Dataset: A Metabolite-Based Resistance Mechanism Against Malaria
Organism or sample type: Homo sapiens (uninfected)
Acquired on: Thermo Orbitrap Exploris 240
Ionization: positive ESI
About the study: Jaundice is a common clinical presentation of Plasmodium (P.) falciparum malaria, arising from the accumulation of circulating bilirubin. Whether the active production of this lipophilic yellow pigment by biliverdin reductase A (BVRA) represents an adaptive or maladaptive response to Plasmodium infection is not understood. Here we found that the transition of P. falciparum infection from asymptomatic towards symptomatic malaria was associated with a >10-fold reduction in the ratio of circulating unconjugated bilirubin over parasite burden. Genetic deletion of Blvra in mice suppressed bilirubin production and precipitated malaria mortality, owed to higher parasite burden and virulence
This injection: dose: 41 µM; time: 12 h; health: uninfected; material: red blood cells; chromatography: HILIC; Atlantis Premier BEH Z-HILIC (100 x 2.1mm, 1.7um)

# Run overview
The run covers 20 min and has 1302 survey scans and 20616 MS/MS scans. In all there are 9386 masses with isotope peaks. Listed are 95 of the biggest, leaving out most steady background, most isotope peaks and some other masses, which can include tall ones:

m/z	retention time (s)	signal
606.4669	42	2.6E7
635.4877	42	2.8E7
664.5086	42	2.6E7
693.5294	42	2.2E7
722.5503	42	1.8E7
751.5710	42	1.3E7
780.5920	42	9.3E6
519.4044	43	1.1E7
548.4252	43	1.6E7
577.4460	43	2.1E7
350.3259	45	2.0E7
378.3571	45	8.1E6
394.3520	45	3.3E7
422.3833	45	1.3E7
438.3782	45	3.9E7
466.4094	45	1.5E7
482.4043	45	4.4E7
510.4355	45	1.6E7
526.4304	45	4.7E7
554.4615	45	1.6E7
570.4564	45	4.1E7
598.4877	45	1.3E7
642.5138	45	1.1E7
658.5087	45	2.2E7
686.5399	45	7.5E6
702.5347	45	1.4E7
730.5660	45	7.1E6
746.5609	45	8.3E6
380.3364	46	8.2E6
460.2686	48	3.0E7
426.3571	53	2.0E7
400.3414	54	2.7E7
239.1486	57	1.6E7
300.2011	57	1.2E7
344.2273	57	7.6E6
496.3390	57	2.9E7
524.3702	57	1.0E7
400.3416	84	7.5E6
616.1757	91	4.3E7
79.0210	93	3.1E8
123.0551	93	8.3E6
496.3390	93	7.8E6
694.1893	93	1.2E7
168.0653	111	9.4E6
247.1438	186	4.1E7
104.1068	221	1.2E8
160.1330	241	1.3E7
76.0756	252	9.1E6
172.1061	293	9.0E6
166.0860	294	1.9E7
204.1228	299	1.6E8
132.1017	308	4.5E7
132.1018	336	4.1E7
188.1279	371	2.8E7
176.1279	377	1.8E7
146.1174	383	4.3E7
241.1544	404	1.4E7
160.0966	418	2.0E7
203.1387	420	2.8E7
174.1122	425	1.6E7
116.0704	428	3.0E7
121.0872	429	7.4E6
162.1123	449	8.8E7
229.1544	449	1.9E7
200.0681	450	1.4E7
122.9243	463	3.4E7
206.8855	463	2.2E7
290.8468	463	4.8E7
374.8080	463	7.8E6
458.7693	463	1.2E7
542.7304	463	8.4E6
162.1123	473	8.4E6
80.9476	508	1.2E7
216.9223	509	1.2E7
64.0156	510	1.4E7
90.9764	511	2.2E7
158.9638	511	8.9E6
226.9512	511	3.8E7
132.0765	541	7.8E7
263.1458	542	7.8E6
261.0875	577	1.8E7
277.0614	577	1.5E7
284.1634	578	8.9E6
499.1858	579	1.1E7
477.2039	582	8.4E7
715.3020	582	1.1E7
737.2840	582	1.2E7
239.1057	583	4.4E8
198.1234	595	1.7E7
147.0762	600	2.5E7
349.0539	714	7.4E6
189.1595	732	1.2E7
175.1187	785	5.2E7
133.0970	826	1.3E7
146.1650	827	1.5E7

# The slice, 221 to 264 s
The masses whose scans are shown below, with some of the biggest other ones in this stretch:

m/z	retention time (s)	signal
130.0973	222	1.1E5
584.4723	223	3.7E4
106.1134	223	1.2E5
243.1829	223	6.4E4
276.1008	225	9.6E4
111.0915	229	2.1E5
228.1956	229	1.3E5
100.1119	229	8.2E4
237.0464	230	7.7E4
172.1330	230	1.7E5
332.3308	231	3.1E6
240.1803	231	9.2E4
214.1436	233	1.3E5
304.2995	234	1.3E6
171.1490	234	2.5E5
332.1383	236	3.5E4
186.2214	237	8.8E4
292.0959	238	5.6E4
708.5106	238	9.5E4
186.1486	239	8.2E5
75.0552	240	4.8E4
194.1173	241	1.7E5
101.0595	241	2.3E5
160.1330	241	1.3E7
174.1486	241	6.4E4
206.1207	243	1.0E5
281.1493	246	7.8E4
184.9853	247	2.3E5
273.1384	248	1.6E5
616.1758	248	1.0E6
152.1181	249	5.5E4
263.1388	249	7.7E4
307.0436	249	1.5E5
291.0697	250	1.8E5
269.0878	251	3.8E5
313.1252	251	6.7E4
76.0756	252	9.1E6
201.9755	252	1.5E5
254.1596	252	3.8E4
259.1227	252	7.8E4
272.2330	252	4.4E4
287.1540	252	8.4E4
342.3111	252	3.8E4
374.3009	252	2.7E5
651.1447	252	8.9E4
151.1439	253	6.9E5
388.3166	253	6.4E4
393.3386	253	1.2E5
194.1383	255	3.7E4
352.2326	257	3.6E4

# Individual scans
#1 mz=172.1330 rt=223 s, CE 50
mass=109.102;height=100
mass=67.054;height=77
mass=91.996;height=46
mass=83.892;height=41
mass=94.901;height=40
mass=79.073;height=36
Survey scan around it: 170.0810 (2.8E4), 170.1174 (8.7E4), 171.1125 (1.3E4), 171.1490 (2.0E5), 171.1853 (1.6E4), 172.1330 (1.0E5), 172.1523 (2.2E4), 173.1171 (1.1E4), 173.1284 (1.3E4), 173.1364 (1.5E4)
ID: Composition C9H18NO2+; not identified further. Confidence 0.96.
Peak formulas, by exact mass:
- 109.102: C8H13+ (CH5NO2 lost)
- 67.054: C5H7+

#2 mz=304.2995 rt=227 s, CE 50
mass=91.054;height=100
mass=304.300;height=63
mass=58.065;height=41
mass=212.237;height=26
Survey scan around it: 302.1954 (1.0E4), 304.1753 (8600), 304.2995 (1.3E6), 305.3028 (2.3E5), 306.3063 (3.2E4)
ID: Composition C21H38N+; not identified further. Confidence 1.00. Likely class: Benzene and substituted derivatives.
Peak formulas, by exact mass:
- 304.300: C21H38N+ precursor
- 212.237: C14H30N+ (C7H8 lost)
- 91.054: C7H7+
- 58.065: C3H8N+

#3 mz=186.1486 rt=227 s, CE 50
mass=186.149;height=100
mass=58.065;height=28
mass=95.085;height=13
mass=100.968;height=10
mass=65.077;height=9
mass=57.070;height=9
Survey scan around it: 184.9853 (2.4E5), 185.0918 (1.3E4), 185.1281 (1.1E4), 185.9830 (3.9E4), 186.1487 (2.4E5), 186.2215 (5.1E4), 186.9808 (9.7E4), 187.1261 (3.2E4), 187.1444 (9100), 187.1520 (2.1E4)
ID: Composition C10H20NO2+; not identified further. Confidence 1.00.
Peak formulas, by exact mass:
- 186.149: C10H20NO2+ precursor
- 95.085: C7H11+ (C3H9NO2 lost)
- 58.065: C3H8N+
- 57.070: C4H9+

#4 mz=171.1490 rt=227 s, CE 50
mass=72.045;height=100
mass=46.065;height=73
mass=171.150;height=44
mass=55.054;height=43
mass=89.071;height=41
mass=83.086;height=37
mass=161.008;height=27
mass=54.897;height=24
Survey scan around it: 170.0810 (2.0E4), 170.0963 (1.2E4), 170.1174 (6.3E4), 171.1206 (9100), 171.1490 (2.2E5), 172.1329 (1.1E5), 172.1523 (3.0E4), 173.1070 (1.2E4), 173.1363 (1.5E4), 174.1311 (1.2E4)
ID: C9H18N2O, seen as [M+H]+; assigned to 3-Cyclohexyl-1,1-dimethylurea, CN(C)C(=O)NC1CCCCC1. Confidence 0.91. Likely class: Organic carbonic acids and derivatives.
Chance of each structure for C9H18N2O [M+H]+:
- 3-Cyclohexyl-1,1-dimethylurea, CN(C)C(=O)NC1CCCCC1 0.91
- other 0.09
Peak formulas, by exact mass:
- 171.150: C9H19N2O+ precursor
- 89.071: C3H9N2O+ (C6H10 lost)
- 83.086: C6H11+ from *C1CCCCC1
- 72.045: C3H6NO+ (C6H13N lost)
- 55.054: C4H7+
- 46.065: C2H8N+

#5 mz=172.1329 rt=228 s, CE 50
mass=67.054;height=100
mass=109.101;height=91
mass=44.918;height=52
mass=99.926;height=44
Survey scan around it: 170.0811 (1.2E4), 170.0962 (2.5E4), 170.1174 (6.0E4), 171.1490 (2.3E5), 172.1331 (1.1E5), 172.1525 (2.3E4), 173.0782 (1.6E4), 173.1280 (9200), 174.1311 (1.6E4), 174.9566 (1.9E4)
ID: Composition C9H18NO2+; not identified further. Confidence 0.99.
Peak formulas, by exact mass:
- 109.101: C8H13+ (CH5NO2 lost)
- 67.054: C5H7+

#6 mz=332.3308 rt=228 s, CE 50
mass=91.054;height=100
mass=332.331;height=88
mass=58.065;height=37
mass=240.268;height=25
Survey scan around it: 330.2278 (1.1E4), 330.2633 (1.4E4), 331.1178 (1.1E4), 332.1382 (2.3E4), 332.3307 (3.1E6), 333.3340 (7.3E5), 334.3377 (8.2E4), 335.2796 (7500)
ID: Benzyl-dimethyl-tetradecylammonium, CCCCCCCCCCCCCC[N+](C)(C)Cc1ccccc1 or a close isomer (C23H42N, [M]+). Confidence 0.97. Likely class: Benzene and substituted derivatives.
Peak formulas, by exact mass:
- 332.331: C23H42N+ precursor
- 240.268: C16H34N+ (C7H8 lost)
- 91.054: C7H7+
- 58.065: C3H8N+

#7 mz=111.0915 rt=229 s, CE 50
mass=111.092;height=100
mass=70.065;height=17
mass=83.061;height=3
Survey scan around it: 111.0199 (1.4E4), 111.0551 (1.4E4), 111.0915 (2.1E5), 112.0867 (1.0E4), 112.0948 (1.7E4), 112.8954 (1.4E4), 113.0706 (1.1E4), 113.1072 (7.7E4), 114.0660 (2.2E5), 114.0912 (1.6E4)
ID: Composition C6H11N2+; not identified further. Confidence 1.00.
Peak formulas, by exact mass:
- 111.092: C6H11N2+ precursor
- 83.061: C4H7N2+ (C2H4 lost)
- 70.065: C4H8N+ (C2H3N lost)

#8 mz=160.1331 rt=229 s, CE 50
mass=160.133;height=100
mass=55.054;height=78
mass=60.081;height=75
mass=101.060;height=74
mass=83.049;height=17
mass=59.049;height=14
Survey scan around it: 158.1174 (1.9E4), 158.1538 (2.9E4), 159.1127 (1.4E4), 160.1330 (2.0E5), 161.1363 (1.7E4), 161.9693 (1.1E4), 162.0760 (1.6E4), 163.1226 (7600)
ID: Composition C8H18NO2+; not identified further. Confidence 1.00.
Peak formulas, by exact mass:
- 160.133: C8H18NO2+ precursor
- 101.060: C5H9O2+ (C3H9N lost)
- 83.049: C5H7O+
- 60.081: C3H10N+
- 59.049: C3H7O+
- 55.054: C4H7+

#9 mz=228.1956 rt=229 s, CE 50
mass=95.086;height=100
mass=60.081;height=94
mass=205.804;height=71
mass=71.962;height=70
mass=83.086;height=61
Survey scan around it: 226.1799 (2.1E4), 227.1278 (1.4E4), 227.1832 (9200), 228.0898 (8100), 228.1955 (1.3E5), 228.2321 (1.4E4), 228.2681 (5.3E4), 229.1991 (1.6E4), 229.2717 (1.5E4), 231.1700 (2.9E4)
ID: Composition C13H26NO2+; not identified further. Confidence 0.97.
Peak formulas, by exact mass:
- 95.086: C7H11+
- 83.086: C6H11+
- 60.081: C3H10N+

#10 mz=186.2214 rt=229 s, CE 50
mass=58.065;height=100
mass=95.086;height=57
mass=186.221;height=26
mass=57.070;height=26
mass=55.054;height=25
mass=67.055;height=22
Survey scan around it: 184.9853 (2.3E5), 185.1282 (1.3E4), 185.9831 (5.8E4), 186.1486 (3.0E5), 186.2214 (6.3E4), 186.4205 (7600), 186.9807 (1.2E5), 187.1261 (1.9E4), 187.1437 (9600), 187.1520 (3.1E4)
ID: Composition C12H28N+; not identified further. Confidence 1.00.
Peak formulas, by exact mass:
- 186.221: C12H28N+ precursor
- 58.065: C3H8N+
- 57.070: C4H9+
- 55.054: C4H7+

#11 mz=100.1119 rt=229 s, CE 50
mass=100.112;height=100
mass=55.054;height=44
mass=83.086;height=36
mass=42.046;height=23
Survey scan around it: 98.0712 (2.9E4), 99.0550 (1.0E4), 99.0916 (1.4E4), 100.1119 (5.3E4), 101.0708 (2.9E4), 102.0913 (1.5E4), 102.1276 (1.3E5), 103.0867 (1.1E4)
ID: Composition C6H14N+; not identified further. Confidence 1.00.
Peak formulas, by exact mass:
- 100.112: C6H14N+ precursor
- 83.086: C6H11+ (NH3 lost)
- 55.054: C4H7+ (C2H7N lost)

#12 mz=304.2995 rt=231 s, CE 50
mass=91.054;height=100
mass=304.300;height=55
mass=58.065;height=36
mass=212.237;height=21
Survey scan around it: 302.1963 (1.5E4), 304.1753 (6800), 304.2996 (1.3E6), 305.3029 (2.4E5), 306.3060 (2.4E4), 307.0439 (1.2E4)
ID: Benzododecinium, CCCCCCCCCCCC[N+](C)(C)Cc1ccccc1 or a close isomer (C21H38N, [M]+). Confidence 0.97. Likely class: Benzene and substituted derivatives.
Peak formulas, by exact mass:
- 304.300: C21H38N+ precursor
- 212.237: C14H30N+ (C7H8 lost)
- 91.054: C7H7+
- 58.065: C3H8N+

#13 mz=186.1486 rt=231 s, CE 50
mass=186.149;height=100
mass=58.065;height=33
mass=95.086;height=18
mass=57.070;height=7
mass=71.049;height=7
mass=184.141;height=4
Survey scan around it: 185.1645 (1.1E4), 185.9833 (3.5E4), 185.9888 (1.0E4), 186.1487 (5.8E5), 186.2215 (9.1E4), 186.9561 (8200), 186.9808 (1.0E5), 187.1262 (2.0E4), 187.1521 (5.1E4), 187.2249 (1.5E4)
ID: Composition C10H20NO2+; not identified further. Confidence 1.00.
Peak formulas, by exact mass:
- 186.149: C10H20NO2+ precursor
- 95.086: C7H11+ (C3H9NO2 lost)
- 71.049: C4H7O+
- 58.065: C3H8N+
- 57.070: C4H9+

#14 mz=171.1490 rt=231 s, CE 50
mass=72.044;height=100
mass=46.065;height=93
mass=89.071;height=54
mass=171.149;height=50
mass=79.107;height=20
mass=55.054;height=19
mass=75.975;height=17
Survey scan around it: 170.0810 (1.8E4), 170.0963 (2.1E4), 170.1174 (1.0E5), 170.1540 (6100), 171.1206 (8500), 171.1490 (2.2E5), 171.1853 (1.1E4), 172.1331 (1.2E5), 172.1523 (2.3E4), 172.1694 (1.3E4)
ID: C9H18N2O, seen as [M+H]+; assigned to 3-Cyclohexyl-1,1-dimethylurea, CN(C)C(=O)NC1CCCCC1. Confidence 0.90. Likely class: Organic carbonic acids and derivatives.
Chance of each structure for C9H18N2O [M+H]+:
- 3-Cyclohexyl-1,1-dimethylurea, CN(C)C(=O)NC1CCCCC1 0.90
- other 0.10
Peak formulas, by exact mass:
- 171.149: C9H19N2O+ precursor
- 89.071: C3H9N2O+ (C6H10 lost)
- 72.044: C3H6NO+ (C6H13N lost)
- 55.054: C4H7+
- 46.065: C2H8N+

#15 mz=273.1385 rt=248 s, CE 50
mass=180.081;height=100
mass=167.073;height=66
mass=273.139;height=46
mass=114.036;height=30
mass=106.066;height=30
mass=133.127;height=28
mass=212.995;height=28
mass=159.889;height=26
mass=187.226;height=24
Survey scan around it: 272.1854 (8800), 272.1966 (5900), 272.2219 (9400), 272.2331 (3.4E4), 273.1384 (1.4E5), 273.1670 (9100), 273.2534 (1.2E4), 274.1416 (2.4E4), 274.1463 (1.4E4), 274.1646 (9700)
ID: Composition C19H17N2+; not identified further. This scan alone may not settle the call. Confidence 0.90.
Peak formulas, by exact mass:
- 273.139: C19H17N2+ precursor
- 180.081: C13H10N+ (C6H7N lost)
- 167.073: C12H9N+•
- 106.066: C7H8N+

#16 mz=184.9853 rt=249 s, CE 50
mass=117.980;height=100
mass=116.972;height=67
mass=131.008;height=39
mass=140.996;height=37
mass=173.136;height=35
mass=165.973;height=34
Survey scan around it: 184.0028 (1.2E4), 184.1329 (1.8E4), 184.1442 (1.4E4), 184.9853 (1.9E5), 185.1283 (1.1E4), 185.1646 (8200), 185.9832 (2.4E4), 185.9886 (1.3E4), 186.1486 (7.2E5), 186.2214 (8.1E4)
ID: Reads as inorganic or metal-containing ion. This scan alone may not settle the call. Confidence 0.78.

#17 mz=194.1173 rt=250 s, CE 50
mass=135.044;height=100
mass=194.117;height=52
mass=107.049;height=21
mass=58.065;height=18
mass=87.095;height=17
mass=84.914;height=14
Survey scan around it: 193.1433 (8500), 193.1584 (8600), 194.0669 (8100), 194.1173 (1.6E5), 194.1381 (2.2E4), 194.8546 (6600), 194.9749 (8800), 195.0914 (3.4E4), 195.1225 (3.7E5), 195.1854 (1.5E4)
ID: Mass differences fit C3H9N to 135.044. Low-mass fragments fit 107.049 C7H7O+, 58.065 C3H8N+.

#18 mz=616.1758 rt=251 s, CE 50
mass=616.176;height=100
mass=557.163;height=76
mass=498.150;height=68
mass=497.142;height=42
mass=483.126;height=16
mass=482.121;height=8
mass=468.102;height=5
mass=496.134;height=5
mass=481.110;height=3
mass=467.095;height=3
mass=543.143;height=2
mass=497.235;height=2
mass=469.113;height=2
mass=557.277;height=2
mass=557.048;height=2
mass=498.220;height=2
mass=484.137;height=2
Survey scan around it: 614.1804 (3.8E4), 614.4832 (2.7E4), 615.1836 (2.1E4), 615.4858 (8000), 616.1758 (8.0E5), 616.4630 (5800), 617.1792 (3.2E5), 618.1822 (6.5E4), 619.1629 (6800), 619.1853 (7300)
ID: Tentative formulas, best first: C28H30N3O13+, score 0.10.

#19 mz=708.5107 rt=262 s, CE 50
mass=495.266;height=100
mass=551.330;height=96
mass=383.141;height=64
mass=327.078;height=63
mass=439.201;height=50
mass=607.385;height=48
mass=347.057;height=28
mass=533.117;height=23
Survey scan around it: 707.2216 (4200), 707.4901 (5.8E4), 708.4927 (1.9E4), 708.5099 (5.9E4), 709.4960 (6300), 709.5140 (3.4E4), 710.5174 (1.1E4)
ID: Tentative formulas, best first: C44H71NO4P+, score 0.29.

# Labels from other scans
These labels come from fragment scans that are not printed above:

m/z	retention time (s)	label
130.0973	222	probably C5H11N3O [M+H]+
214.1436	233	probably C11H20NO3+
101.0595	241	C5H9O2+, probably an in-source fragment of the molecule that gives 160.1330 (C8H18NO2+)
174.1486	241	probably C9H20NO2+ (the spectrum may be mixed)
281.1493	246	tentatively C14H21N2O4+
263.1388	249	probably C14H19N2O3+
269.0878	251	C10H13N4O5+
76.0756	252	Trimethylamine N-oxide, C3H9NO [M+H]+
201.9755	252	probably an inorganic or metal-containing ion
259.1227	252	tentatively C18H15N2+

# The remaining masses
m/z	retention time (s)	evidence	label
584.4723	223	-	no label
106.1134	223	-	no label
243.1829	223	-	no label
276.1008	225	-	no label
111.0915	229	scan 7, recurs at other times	C6H11N2+ (perhaps background, or a peak's tail)
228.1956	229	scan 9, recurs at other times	C13H26NO2+ (perhaps background, or a peak's tail)
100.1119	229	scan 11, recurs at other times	C6H14N+ (perhaps background, or a peak's tail)
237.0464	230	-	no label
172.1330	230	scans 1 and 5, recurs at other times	C9H18NO2+ (perhaps background, or a peak's tail)
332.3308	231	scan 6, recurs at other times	Benzyl-dimethyl-tetradecylammonium or an isomer, C23H42N [M]+, usually a lab contaminant (perhaps background, or a peak's tail)
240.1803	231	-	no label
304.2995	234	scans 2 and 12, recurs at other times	Benzododecinium or an isomer, C21H38N [M]+, usually a lab contaminant (perhaps background, or a peak's tail)
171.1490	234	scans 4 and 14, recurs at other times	3-Cyclohexyl-1,1-dimethylurea, C9H18N2O [M+H]+ (perhaps background, or a peak's tail)
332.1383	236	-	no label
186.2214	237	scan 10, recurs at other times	C12H28N+ (perhaps background, or a peak's tail)
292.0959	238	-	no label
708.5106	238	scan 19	no label
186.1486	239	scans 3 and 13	C10H20NO2+
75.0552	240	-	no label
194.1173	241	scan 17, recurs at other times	no label (perhaps background, or a peak's tail)
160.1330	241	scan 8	C8H18NO2+
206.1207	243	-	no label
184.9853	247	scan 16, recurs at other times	probably an inorganic or metal-containing ion (perhaps background, or a peak's tail)
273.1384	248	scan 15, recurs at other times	probably C19H17N2+ (perhaps background, or a peak's tail)
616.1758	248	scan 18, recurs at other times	no label (perhaps background, or a peak's tail)
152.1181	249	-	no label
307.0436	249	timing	probably [M+K]+ of the molecule that gives 269.0878 (C10H12N4O5)
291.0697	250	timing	probably [M+Na]+ of the molecule that gives 269.0878 (C10H12N4O5)
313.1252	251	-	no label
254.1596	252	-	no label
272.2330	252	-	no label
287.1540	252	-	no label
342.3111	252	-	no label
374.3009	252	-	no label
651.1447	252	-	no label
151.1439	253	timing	probably [2M+H]+ of the molecule that gives 76.0756 (Trimethylamine N-oxide)
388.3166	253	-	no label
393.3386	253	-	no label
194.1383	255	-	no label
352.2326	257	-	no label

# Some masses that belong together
- At 251 s, 3 masses probably come from one molecule, C10H12N4O5: 269.0878 [M+H]+, 291.0697 [M+Na]+ and 307.0436 [M+K]+.
- At 252 s, 2 masses probably come from one molecule, Trimethylamine N-oxide (C3H9NO): 76.0756 [M+H]+ and 151.1439 [2M+H]+.